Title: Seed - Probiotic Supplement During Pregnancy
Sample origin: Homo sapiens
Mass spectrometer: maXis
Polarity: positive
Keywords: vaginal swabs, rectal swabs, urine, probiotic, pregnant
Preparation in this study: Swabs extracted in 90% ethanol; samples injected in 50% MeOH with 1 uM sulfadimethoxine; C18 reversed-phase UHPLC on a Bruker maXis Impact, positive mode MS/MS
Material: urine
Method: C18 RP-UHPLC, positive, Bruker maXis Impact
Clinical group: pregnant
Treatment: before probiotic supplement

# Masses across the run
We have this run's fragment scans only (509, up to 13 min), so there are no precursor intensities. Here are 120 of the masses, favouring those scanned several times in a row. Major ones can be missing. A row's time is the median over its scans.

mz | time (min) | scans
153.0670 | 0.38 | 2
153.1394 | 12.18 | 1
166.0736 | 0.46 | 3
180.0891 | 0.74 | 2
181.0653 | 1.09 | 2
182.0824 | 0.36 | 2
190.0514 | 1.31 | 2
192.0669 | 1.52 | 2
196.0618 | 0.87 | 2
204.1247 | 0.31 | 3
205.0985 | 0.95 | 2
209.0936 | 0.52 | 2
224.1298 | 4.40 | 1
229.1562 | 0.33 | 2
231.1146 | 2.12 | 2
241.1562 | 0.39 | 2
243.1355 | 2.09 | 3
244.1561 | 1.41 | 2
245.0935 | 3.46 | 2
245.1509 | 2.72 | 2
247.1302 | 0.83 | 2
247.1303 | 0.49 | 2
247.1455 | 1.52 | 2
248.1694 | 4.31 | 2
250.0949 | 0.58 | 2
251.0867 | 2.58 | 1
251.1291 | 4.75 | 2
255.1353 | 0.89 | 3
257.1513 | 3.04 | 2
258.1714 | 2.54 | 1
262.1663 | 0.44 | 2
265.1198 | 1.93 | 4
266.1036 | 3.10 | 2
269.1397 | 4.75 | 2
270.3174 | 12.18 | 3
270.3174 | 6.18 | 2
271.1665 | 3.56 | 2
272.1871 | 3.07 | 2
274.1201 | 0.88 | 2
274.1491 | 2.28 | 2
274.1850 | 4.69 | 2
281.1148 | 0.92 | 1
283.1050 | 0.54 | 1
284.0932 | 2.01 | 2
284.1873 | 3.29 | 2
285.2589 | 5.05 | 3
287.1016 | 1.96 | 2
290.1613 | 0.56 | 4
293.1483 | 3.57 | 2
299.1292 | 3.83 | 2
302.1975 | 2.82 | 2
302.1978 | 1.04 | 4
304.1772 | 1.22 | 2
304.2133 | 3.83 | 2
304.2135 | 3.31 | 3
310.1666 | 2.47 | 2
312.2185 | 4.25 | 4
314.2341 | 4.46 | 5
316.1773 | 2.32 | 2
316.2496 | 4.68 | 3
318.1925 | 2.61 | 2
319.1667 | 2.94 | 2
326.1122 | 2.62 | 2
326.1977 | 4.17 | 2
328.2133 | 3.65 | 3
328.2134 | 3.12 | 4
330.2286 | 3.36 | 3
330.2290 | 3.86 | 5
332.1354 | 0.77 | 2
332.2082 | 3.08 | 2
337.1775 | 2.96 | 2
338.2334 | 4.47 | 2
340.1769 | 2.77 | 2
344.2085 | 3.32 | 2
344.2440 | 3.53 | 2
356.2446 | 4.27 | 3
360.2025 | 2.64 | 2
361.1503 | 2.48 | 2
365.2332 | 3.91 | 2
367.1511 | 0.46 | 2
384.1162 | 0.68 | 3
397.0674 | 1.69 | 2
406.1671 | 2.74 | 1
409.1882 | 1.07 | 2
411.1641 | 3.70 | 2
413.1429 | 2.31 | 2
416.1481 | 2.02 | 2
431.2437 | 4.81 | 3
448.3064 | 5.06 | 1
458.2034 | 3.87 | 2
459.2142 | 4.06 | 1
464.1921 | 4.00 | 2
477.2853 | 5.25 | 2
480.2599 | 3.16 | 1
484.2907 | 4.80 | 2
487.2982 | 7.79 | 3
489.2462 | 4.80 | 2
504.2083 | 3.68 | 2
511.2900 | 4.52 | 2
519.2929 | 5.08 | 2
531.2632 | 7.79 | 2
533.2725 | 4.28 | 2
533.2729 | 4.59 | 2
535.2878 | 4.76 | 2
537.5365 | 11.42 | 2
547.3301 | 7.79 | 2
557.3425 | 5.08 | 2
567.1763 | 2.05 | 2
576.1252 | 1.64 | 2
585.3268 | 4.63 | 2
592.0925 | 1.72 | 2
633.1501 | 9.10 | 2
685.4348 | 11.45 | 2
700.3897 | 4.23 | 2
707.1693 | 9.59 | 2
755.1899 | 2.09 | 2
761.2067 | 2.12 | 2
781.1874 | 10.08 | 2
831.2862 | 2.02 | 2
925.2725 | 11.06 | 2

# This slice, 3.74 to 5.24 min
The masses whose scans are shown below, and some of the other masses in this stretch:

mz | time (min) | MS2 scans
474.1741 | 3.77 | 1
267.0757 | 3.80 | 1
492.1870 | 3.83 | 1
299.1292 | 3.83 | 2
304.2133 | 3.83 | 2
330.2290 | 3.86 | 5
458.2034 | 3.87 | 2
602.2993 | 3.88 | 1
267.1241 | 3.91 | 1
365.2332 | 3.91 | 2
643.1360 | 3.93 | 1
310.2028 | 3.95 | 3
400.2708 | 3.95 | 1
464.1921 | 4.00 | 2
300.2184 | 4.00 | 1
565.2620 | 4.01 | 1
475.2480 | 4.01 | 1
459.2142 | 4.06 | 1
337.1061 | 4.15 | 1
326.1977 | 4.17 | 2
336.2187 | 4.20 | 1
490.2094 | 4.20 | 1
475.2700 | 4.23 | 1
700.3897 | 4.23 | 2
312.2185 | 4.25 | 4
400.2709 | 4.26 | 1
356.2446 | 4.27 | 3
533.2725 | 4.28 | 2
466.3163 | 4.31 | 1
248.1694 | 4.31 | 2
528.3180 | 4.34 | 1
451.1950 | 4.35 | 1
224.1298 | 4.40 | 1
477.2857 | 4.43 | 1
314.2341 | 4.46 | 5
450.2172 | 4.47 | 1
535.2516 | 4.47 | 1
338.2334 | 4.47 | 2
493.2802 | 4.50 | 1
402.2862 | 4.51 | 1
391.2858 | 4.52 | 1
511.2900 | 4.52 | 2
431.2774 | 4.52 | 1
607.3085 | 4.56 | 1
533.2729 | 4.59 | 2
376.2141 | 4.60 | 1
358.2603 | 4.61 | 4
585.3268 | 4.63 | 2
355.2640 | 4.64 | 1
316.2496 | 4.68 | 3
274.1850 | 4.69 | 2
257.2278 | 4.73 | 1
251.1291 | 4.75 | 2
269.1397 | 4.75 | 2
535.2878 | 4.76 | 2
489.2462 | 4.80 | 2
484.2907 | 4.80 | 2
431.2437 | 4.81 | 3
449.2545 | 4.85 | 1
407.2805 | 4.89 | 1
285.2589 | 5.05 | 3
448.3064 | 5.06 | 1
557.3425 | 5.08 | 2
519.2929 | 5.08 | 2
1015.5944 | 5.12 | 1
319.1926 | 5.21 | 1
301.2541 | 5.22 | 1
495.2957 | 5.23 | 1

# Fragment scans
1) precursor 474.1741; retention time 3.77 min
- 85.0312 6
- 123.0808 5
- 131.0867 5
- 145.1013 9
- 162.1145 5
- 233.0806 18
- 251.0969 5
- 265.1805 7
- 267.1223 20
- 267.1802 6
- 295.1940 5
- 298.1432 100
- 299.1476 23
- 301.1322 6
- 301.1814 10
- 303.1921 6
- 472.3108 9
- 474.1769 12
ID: Ion formula probably C22H29NNaO9+. This ion alone may not settle the call.
Assigned peaks: 123.0808 C8H11O+; 131.0867 C10H11+; 145.1013 C11H13+; 162.1145 C7H16NO3+; 295.1940 C17H27O4+; 298.1432 C16H21NNaO3+; 474.1769 C22H29NNaO9+ (precursor)

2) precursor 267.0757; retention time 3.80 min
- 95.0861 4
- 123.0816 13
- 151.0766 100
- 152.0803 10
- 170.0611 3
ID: Likely formula C13H12N2O3 ([M+Na]+, ion C13H12N2NaO3+). Likely class: Carboxylic acids and derivatives. This ion alone may not settle the call.
Assigned peaks: 151.0766 C9H11O2+

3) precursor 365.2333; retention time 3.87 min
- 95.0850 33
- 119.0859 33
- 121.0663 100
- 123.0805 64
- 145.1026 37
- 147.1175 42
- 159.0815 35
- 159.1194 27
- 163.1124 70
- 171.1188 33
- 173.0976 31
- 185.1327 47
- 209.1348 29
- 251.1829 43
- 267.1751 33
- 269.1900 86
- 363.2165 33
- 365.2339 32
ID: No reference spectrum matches. No formula scored well. By mass alone: 171.1188 C13H15+, 147.1175 C11H15+, 145.1026 C11H13+, 121.0663 C8H9O+, 119.0859 C9H11+.

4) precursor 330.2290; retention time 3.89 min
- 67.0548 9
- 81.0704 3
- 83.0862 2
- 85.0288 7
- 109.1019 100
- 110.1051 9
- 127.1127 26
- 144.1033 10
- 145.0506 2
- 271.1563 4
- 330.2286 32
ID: Likely formula C17H31NO5 ([M+H]+, ion C17H32NO5+).
Assigned peaks: 67.0548 C5H7+; 85.0288 C4H5O2+; 109.1019 C8H13+; 127.1127 C8H15O+; 144.1033 C7H14NO2+; 330.2286 C17H32NO5+ (precursor)

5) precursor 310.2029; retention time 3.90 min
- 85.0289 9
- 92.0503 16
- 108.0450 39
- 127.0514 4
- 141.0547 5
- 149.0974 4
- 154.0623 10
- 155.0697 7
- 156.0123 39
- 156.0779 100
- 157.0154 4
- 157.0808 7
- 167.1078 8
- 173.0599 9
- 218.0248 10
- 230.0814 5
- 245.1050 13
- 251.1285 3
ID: Ion formula C17H28NO4+; adduct and structure open. Likely class: Fatty Acyls. A better scan would help confirm this.
Assigned peaks: 85.0289 C4H5O2+; 92.0503 C6H6N+; 108.0450 C6H6NO+; 141.0547 C7H9O3+; 149.0974 C10H13O+; 167.1078 C10H15O2+

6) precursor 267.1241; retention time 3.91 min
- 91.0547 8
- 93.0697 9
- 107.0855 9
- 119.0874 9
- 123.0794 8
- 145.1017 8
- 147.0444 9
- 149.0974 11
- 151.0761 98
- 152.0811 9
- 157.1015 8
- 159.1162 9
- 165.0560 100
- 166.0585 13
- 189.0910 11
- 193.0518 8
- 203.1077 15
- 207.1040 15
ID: Likely formula C14H18O5 ([M+H]+, ion C14H19O5+).
Assigned peaks: 91.0547 C7H7+; 93.0697 C7H9+; 107.0855 C8H11+; 119.0874 C9H11+; 145.1017 C11H13+; 147.0444 C9H7O2+; 149.0974 C10H13O+; 151.0761 C9H11O2+; 157.1015 C12H13+; 165.0560 C9H9O3+; 189.0910 C12H13O2+ (loss of C2H6O3); 193.0518 C10H9O4+ (loss of C4H10O); 203.1077 C13H15O2+ (loss of CH2O2 + H2O); 207.1040 C12H15O3+ (loss of C2H4O2)

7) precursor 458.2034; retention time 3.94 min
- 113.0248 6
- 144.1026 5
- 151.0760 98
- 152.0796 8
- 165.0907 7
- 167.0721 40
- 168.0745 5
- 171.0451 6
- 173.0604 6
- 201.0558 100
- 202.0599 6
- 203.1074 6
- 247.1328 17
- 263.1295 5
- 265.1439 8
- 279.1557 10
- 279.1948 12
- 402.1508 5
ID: Likely formula C21H28O10 ([M+NH4]+, ion C21H32NO10+). A better scan would help confirm this.
Assigned peaks: 113.0248 C5H5O3+; 151.0760 C9H11O2+; 165.0907 C10H13O2+; 167.0721 C9H11O3+; 171.0451 C11H7O2+; 173.0604 C11H9O2+; 201.0558 C12H9O3+; 203.1074 C13H15O2+; 247.1328 C15H19O3+; 263.1295 C15H19O4+; 265.1439 C15H21O4+
Candidates for C21H28O10 [M+NH4]+, with the chance of each: 0.16 gamma-CEHC glucuronide, Cc1c(OC2OC(C(=O)O)C(O)C(O)C2O)cc2c(c1C)OC(C)(CCC(=O)O)CC2; 0.84 none of these

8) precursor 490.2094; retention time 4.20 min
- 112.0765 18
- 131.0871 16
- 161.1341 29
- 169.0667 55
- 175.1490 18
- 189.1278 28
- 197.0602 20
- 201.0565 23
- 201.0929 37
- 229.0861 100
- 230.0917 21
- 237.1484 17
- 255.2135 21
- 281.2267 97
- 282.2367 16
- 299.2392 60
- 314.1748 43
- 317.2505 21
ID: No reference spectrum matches. Ranked ion formulas (unconfirmed): C25H32NO9+, score 0.48. Mass differences fit C6H8O6 to 314.1748. By mass alone: 161.1341 C12H17+, 131.0871 C10H11+.

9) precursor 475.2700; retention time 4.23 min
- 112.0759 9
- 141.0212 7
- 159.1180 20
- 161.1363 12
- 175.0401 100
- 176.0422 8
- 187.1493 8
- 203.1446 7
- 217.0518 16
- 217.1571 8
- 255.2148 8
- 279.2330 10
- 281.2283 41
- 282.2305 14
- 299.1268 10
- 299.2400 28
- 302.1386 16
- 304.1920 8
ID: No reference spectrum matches. No formula scored well. Mass differences fit C6H8O6 to 299.2400. By mass alone: 159.1180 C12H15+.

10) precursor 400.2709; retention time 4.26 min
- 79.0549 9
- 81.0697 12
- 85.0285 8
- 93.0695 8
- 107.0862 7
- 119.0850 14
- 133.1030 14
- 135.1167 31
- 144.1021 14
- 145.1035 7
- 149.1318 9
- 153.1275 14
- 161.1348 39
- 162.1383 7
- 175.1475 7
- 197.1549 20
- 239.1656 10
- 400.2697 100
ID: Likely formula C21H37NO6 ([M+H]+, ion C21H38NO6+).
Assigned peaks: 79.0549 C6H7+; 81.0697 C6H9+; 85.0285 C4H5O2+; 93.0695 C7H9+; 107.0862 C8H11+; 119.0850 C9H11+; 133.1030 C10H13+; 135.1167 C10H15+; 144.1021 C7H14NO2+; 153.1275 C10H17O+; 197.1549 C12H21O2+; 239.1656 C14H23O3+; 400.2697 C21H38NO6+ (precursor)

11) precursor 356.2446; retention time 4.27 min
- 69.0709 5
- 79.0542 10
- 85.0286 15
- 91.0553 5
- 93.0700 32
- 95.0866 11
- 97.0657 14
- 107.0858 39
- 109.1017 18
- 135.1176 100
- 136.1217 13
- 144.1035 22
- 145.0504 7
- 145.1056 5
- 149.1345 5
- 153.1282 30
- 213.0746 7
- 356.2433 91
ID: Likely formula C19H33NO5 ([M+H]+, ion C19H34NO5+).
Assigned peaks: 69.0709 C5H9+; 79.0542 C6H7+; 85.0286 C4H5O2+; 91.0553 C7H7+; 93.0700 C7H9+; 95.0866 C7H11+; 97.0657 C6H9O+; 107.0858 C8H11+; 109.1017 C8H13+; 135.1176 C10H15+; 144.1035 C7H14NO2+; 145.0504 C6H9O4+; 149.1345 C11H17+; 153.1282 C10H17O+; 356.2433 C19H34NO5+ (precursor)

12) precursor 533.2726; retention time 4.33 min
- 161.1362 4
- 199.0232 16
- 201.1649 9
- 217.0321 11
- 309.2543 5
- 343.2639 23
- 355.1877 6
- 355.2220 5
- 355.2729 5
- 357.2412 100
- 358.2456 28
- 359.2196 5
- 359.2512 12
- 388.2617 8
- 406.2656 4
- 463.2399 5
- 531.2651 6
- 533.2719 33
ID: Ion formula probably C27H42NaO9+.
Assigned peaks: 199.0232 C6H8NaO6+; 201.1649 C15H21+; 217.0321 C6H10NaO7+; 355.1877 C20H28NaO4+; 357.2412 C21H34NaO3+; 359.2196 C20H32NaO4+

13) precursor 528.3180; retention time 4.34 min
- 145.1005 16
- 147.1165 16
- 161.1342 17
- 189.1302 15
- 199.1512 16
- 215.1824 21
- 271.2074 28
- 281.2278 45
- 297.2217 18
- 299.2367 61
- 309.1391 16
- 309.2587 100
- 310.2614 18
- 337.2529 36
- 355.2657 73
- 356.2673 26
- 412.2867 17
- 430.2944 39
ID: Ion formula probably C27H46NO9+. A better scan would help confirm this.
Assigned peaks: 147.1165 C11H15+; 161.1342 C12H17+; 215.1824 C16H23+; 271.2074 C19H27O+; 281.2278 C21H29+; 299.2367 C21H31O+; 337.2529 C24H33O+; 355.2657 C24H35O2+; 412.2867 C26H38NO3+

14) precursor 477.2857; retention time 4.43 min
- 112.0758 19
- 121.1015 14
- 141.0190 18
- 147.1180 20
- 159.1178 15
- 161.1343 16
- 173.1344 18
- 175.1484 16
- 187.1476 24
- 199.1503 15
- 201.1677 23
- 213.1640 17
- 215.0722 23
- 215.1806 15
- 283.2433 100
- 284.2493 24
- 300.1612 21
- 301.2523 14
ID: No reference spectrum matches. No formula scored well. Mass differences fit C6H8O6 to 301.2523. By mass alone: 173.1344 C13H17+, 161.1343 C12H17+, 159.1178 C12H15+, 147.1180 C11H15+.

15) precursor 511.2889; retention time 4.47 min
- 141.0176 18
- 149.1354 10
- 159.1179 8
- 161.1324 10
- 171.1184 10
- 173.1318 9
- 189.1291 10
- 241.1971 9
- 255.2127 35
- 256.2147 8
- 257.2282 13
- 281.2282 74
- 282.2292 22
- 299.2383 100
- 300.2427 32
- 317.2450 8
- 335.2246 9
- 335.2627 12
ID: [M+H]+ of C27H42O9; a weak lead is 17alpha-hydroxypregnanolone glucuronide, CC(=O)C1(O)CCC2C3CCC4CC(OC5OC(C(=O)O)C(O)C(O)C5O)CCC4(C)C3CCC21C or something close to it. Likely class: Steroids and steroid derivatives.
Assigned peaks: 159.1179 C12H15+; 161.1324 C12H17+; 171.1184 C13H15+; 189.1291 C13H17O+; 241.1971 C18H25+; 255.2127 C19H27+; 257.2282 C19H29+; 281.2282 C21H29+; 299.2383 C21H31O+; 335.2246 C20H31O4+; 335.2627 C21H35O3+
Candidates for C27H42O9 [M+H]+, with the chance of each: 0.23 17alpha-hydroxypregnanolone glucuronide, CC(=O)C1(O)CCC2C3CCC4CC(OC5OC(C(=O)O)C(O)C(O)C5O)CCC4(C)C3CCC21C; 0.06 CC12CCC(O)CC1CCC1C2CCC2(C)C(C(=O)COC3OC(C(=O)O)C(O)C(O)C3O)CCC12; 0.71 none of these

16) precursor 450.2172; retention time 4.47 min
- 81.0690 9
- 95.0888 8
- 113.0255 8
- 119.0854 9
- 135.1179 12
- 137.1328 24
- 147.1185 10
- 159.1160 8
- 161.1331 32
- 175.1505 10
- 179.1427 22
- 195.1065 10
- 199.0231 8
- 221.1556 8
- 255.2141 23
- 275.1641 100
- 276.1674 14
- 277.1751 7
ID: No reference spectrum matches. No formula scored well. By mass alone: 147.1185 C11H15+, 135.1179 C10H15+.

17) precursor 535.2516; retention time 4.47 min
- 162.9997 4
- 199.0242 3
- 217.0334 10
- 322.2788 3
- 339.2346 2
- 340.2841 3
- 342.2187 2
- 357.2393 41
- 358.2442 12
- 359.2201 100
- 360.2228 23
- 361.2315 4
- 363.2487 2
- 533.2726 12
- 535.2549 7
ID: Likely formula C26H40O10 ([M+Na]+, ion C26H40NaO10+).
Assigned peaks: 217.0334 C6H10NaO7+; 357.2393 C21H34NaO3+; 359.2201 C20H32NaO4+; 535.2549 C26H40NaO10+ (precursor)

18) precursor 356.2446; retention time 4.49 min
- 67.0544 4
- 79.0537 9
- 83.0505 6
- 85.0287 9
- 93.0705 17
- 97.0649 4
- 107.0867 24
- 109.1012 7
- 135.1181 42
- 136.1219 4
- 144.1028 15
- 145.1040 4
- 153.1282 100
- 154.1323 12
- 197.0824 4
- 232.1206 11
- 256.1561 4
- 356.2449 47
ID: Likely formula C19H33NO5 ([M+H]+, ion C19H34NO5+). Likely class: Fatty Acyls.
Assigned peaks: 67.0544 C5H7+; 79.0537 C6H7+; 83.0505 C5H7O+; 85.0287 C4H5O2+; 93.0705 C7H9+; 97.0649 C6H9O+; 107.0867 C8H11+; 109.1012 C8H13+; 135.1181 C10H15+; 144.1028 C7H14NO2+; 153.1282 C10H17O+; 232.1206 C10H18NO5+; 356.2449 C19H34NO5+ (precursor)

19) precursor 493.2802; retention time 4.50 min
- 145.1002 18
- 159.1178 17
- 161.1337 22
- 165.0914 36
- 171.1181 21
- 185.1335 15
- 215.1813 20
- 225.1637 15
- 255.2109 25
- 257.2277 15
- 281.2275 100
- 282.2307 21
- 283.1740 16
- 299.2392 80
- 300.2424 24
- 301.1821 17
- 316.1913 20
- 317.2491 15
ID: Ion formula probably C27H41O8+. A better scan would help confirm this.
Assigned peaks: 159.1178 C12H15+; 161.1337 C12H17+; 165.0914 C10H13O2+; 171.1181 C13H15+; 185.1335 C14H17+; 215.1813 C16H23+; 225.1637 C17H21+; 255.2109 C19H27+; 257.2277 C19H29+; 281.2275 C21H29+; 299.2392 C21H31O+; 301.1821 C19H25O3+; 317.2491 C21H33O2+

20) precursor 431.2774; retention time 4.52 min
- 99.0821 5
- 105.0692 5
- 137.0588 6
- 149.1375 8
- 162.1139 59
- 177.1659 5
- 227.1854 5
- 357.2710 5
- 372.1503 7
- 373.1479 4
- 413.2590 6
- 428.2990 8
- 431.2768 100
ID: Ion formula probably C24H40NaO5+. This ion alone may not settle the call.

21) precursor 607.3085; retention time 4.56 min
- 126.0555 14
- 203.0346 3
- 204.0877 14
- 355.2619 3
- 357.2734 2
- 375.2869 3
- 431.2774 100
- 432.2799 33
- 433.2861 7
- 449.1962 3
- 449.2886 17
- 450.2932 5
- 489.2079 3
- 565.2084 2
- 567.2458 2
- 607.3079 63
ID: [M+Na]+ of C30H48O11; a weak lead is Cholic acid glucuronide, CC(CCC(=O)O)C1CCC2C3C(O)CC4CC(OC5OC(C(=O)O)C(O)C(O)C5O)CCC4(C)C3CC(O)C12C or something close to it. Likely class: Steroids and steroid derivatives. This ion alone may not settle the call.
Assigned peaks: 431.2774 C24H40NaO5+; 449.2886 C24H42NaO6+; 607.3079 C30H48NaO11+ (precursor)

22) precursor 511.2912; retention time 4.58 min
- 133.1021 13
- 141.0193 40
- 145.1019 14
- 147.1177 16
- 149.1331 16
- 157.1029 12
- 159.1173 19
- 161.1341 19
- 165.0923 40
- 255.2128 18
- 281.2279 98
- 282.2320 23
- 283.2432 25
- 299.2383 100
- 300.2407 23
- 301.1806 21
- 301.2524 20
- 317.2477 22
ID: Ion formula probably C27H43O9+.
Assigned peaks: 133.1021 C10H13+; 141.0193 C6H5O4+; 145.1019 C11H13+; 147.1177 C11H15+; 149.1331 C11H17+; 157.1029 C12H13+; 159.1173 C12H15+; 161.1341 C12H17+; 165.0923 C10H13O2+; 255.2128 C19H27+; 281.2279 C21H29+; 283.2432 C21H31+; 299.2383 C21H31O+; 301.1806 C19H25O3+; 301.2524 C21H33O+; 317.2477 C21H33O2+

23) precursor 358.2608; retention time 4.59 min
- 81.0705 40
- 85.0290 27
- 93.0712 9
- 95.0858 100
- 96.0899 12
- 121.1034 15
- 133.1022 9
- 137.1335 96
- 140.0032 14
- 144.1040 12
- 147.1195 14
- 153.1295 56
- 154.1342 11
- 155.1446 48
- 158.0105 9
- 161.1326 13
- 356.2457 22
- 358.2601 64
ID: Likely formula C19H35NO5 ([M+H]+, ion C19H36NO5+).
Assigned peaks: 81.0705 C6H9+; 85.0290 C4H5O2+; 93.0712 C7H9+; 95.0858 C7H11+; 133.1022 C10H13+; 137.1335 C10H17+; 144.1040 C7H14NO2+; 153.1295 C10H17O+; 155.1446 C10H19O+; 161.1326 C12H17+; 358.2601 C19H36NO5+ (precursor)

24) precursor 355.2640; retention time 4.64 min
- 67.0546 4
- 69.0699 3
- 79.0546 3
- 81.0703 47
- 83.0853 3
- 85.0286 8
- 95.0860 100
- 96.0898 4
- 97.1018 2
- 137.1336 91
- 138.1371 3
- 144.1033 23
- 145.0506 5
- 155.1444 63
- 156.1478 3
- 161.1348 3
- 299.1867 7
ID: Ion formula probably C24H35O2+. The call may need more than this one scan.
Assigned peaks: 67.0546 C5H7+; 81.0703 C6H9+; 85.0286 C4H5O2+; 95.0860 C7H11+; 137.1336 C10H17+; 155.1444 C10H19O+
Candidates for C24H34O2 [M+H]+, with the chance of each: 0.11 CC(C)=CCC(C)=CCC(C)=CCCC1(C)CCc2cc(O)ccc2O1; 0.89 none of these

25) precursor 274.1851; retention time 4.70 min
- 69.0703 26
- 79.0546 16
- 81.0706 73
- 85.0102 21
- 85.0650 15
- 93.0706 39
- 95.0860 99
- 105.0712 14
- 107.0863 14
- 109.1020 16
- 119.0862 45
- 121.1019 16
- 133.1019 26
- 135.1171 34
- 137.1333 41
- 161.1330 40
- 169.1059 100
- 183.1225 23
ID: Ion formula probably C14H28NO2S+.
Assigned peaks: 69.0703 C5H9+; 79.0546 C6H7+; 81.0706 C6H9+; 85.0102 C4H5S+; 85.0650 C5H9O+; 93.0706 C7H9+; 95.0860 C7H11+; 105.0712 C8H9+; 107.0863 C8H11+; 109.1020 C8H13+; 119.0862 C9H11+; 121.1019 C9H13+; 133.1019 C10H13+; 135.1171 C10H15+; 137.1333 C10H17+; 161.1330 C12H17+; 169.1059 C10H17S+; 183.1225 C11H19S+ (loss of C3H9NO2)

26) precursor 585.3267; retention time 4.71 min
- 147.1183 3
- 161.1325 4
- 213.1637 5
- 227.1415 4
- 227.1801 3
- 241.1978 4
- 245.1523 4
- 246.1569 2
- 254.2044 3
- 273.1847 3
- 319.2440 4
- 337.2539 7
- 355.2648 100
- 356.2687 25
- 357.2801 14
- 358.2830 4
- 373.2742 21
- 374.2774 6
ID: Comes out with scan 21, and the two masses fit one molecule, C30H48O11, as [M+Na]+ there and [M+H]+ here. Neutral formula C30H48O11 ([M+H]+); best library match Cholic acid glucuronide, SMILES C1CC(OC2OC(C(=O)O)C(O)C(O)C2O)CC2CC(O)C3C(CC(O)C4(C)C(C(C)CCC(=O)O)CCC34)C12C. Isomers are not excluded. (Steroids and steroid derivatives).
Assigned peaks: 147.1183 C11H15+; 161.1325 C12H17+; 213.1637 C16H21+; 227.1801 C17H23+; 241.1978 C18H25+; 273.1847 C18H25O2+; 319.2440 C24H31+; 355.2648 C24H35O2+; 373.2742 C24H37O3+

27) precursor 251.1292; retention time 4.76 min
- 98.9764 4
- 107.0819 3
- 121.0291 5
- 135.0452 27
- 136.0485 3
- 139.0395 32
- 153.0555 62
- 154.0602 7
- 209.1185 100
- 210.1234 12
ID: Likely formula C14H18O4 ([M+H]+, ion C14H19O4+).
Assigned peaks: 121.0291 C7H5O2+; 135.0452 C8H7O2+; 139.0395 C7H7O3+; 153.0555 C8H9O3+ (loss of C6H10O); 209.1185 C12H17O3+ (loss of C2H2O)

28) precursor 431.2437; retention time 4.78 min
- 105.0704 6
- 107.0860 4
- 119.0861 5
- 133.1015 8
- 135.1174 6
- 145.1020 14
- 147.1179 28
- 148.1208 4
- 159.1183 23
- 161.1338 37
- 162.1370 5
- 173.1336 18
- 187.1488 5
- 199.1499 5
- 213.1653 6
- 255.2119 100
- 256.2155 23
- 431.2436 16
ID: [M+H-2H2O]+ of C25H38O8; probably Androsterone glucuronide, CC12CCC3C(CCC4CC(OC5OC(C(=O)O)C(O)C(O)C5O)CCC43C)C1CCC2=O or a near isomer. Likely class: Steroids and steroid derivatives.
Assigned peaks: 105.0704 C8H9+; 107.0860 C8H11+; 119.0861 C9H11+; 133.1015 C10H13+; 135.1174 C10H15+; 145.1020 C11H13+; 147.1179 C11H15+; 159.1183 C12H15+; 161.1338 C12H17+; 173.1336 C13H17+; 187.1488 C14H19+; 199.1499 C15H19+; 213.1653 C16H21+; 255.2119 C19H27+; 431.2436 C25H35O6+ (precursor)

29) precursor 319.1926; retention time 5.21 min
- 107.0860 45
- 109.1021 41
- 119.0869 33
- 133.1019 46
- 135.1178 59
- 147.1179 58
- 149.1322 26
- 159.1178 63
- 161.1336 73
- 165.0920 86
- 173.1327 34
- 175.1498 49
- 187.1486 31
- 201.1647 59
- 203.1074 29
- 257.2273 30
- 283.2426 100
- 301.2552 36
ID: Ion formula C19H27O4+; adduct and structure open.
Assigned peaks: 107.0860 C8H11+; 109.1021 C8H13+; 119.0869 C9H11+; 133.1019 C10H13+; 135.1178 C10H15+; 147.1179 C11H15+; 149.1322 C11H17+; 159.1178 C12H15+; 161.1336 C12H17+; 165.0920 C10H13O2+; 173.1327 C13H17+; 175.1498 C13H19+; 187.1486 C14H19+; 201.1647 C15H21+; 203.1074 C13H15O2+

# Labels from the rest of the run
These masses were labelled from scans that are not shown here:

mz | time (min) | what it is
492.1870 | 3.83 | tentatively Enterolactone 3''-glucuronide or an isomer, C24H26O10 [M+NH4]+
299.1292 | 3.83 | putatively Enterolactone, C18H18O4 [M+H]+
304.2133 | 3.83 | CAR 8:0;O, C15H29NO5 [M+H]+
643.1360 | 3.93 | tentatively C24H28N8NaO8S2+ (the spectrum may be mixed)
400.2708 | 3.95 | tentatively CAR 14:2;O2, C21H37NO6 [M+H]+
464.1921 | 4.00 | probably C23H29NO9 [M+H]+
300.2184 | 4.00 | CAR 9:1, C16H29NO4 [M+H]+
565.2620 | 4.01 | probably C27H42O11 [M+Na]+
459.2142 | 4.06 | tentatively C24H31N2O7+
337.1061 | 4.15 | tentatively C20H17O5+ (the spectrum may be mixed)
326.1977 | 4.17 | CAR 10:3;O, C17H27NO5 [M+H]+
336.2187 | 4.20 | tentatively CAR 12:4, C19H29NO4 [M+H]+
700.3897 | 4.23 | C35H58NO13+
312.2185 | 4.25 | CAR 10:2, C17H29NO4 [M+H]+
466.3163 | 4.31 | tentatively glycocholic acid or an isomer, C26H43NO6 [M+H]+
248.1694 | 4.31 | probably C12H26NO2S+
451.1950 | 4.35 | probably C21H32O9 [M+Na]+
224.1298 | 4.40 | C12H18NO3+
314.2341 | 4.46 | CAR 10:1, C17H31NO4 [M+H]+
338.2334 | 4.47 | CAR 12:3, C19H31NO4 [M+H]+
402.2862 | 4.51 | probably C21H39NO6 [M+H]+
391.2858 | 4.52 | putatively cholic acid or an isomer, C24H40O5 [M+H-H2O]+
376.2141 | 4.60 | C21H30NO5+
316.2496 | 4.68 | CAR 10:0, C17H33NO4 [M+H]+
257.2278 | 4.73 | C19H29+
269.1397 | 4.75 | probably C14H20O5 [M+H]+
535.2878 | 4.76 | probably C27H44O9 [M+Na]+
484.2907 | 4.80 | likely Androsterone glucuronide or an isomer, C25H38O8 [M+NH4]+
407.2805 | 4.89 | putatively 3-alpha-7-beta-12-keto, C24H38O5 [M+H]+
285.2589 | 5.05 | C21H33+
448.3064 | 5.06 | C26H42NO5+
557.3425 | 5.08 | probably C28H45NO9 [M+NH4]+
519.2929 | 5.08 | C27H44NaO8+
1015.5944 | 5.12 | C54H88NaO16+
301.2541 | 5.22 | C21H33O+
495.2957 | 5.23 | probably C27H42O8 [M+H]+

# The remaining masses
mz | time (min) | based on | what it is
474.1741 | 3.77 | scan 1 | tentatively C22H29NNaO9+
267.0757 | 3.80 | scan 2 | probably C13H12N2O3 [M+Na]+
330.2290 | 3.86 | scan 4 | probably C17H31NO5 [M+H]+
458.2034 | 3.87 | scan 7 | probably C21H28O10 [M+NH4]+
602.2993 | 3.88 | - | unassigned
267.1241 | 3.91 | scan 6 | probably C14H18O5 [M+H]+
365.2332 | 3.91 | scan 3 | unassigned
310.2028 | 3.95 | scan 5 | probably C17H28NO4+
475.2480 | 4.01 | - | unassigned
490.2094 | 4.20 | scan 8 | unassigned
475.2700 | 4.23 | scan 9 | unassigned
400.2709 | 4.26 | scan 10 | probably C21H37NO6 [M+H]+
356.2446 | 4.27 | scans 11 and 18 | probably C19H33NO5 [M+H]+
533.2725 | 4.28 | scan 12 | tentatively C27H42NaO9+
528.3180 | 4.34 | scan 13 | tentatively C27H46NO9+
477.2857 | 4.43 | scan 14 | unassigned
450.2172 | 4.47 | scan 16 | unassigned
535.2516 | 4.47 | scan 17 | probably C26H40O10 [M+Na]+
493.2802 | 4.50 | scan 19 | tentatively C27H41O8+
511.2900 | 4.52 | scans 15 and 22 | tentatively 17alpha-hydroxypregnanolone glucuronide or an isomer, C27H42O9 [M+H]+
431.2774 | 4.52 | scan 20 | tentatively C24H40NaO5+
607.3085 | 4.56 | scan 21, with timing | probably [M+Na]+ of the molecule that gives 585.3268 (putatively Cholic acid glucuronide or an isomer)
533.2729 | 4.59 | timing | probably [M+Na]+ of the molecule that gives 511.2900 (tentatively 17alpha-hydroxypregnanolone glucuronide or an isomer)
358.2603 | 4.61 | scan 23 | probably C19H35NO5 [M+H]+
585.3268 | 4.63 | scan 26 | putatively Cholic acid glucuronide or an isomer, C30H48O11 [M+H]+
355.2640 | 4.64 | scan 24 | tentatively C24H35O2+
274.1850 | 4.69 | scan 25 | tentatively C14H28NO2S+
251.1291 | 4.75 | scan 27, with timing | probably [M+H-H2O]+ of the molecule that gives 269.1397 (C14H20O5)
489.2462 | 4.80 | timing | probably [M+Na]+ of the molecule that gives 484.2907 (likely Androsterone glucuronide or an isomer)
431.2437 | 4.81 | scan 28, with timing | probably [M+H-2H2O]+ of the molecule that gives 484.2907 (likely Androsterone glucuronide or an isomer)
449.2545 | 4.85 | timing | probably [M+H-H2O]+ of the molecule that gives 484.2907 (likely Androsterone glucuronide or an isomer)
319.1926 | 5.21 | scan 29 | C19H27O4+

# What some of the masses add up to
- At 4.52 min, 2 masses probably come from one molecule, tentatively 17alpha-hydroxypregnanolone glucuronide or an isomer (C27H42O9): 511.2900 [M+H]+ and 533.2729 [M+Na]+.
- At 4.63 min, 2 masses probably come from one molecule, putatively Cholic acid glucuronide or an isomer (C30H48O11): 585.3268 [M+H]+ and 607.3085 [M+Na]+.
- At 4.75 min, 2 masses probably come from one molecule, C14H20O5: 269.1397 [M+H]+ and 251.1291 [M+H-H2O]+.
- At 4.80 min, 4 masses probably come from one molecule, likely Androsterone glucuronide or an isomer (C25H38O8): 484.2907 [M+NH4]+, 489.2462 [M+Na]+, 449.2545 [M+H-H2O]+ and 431.2437 [M+H-2H2O]+.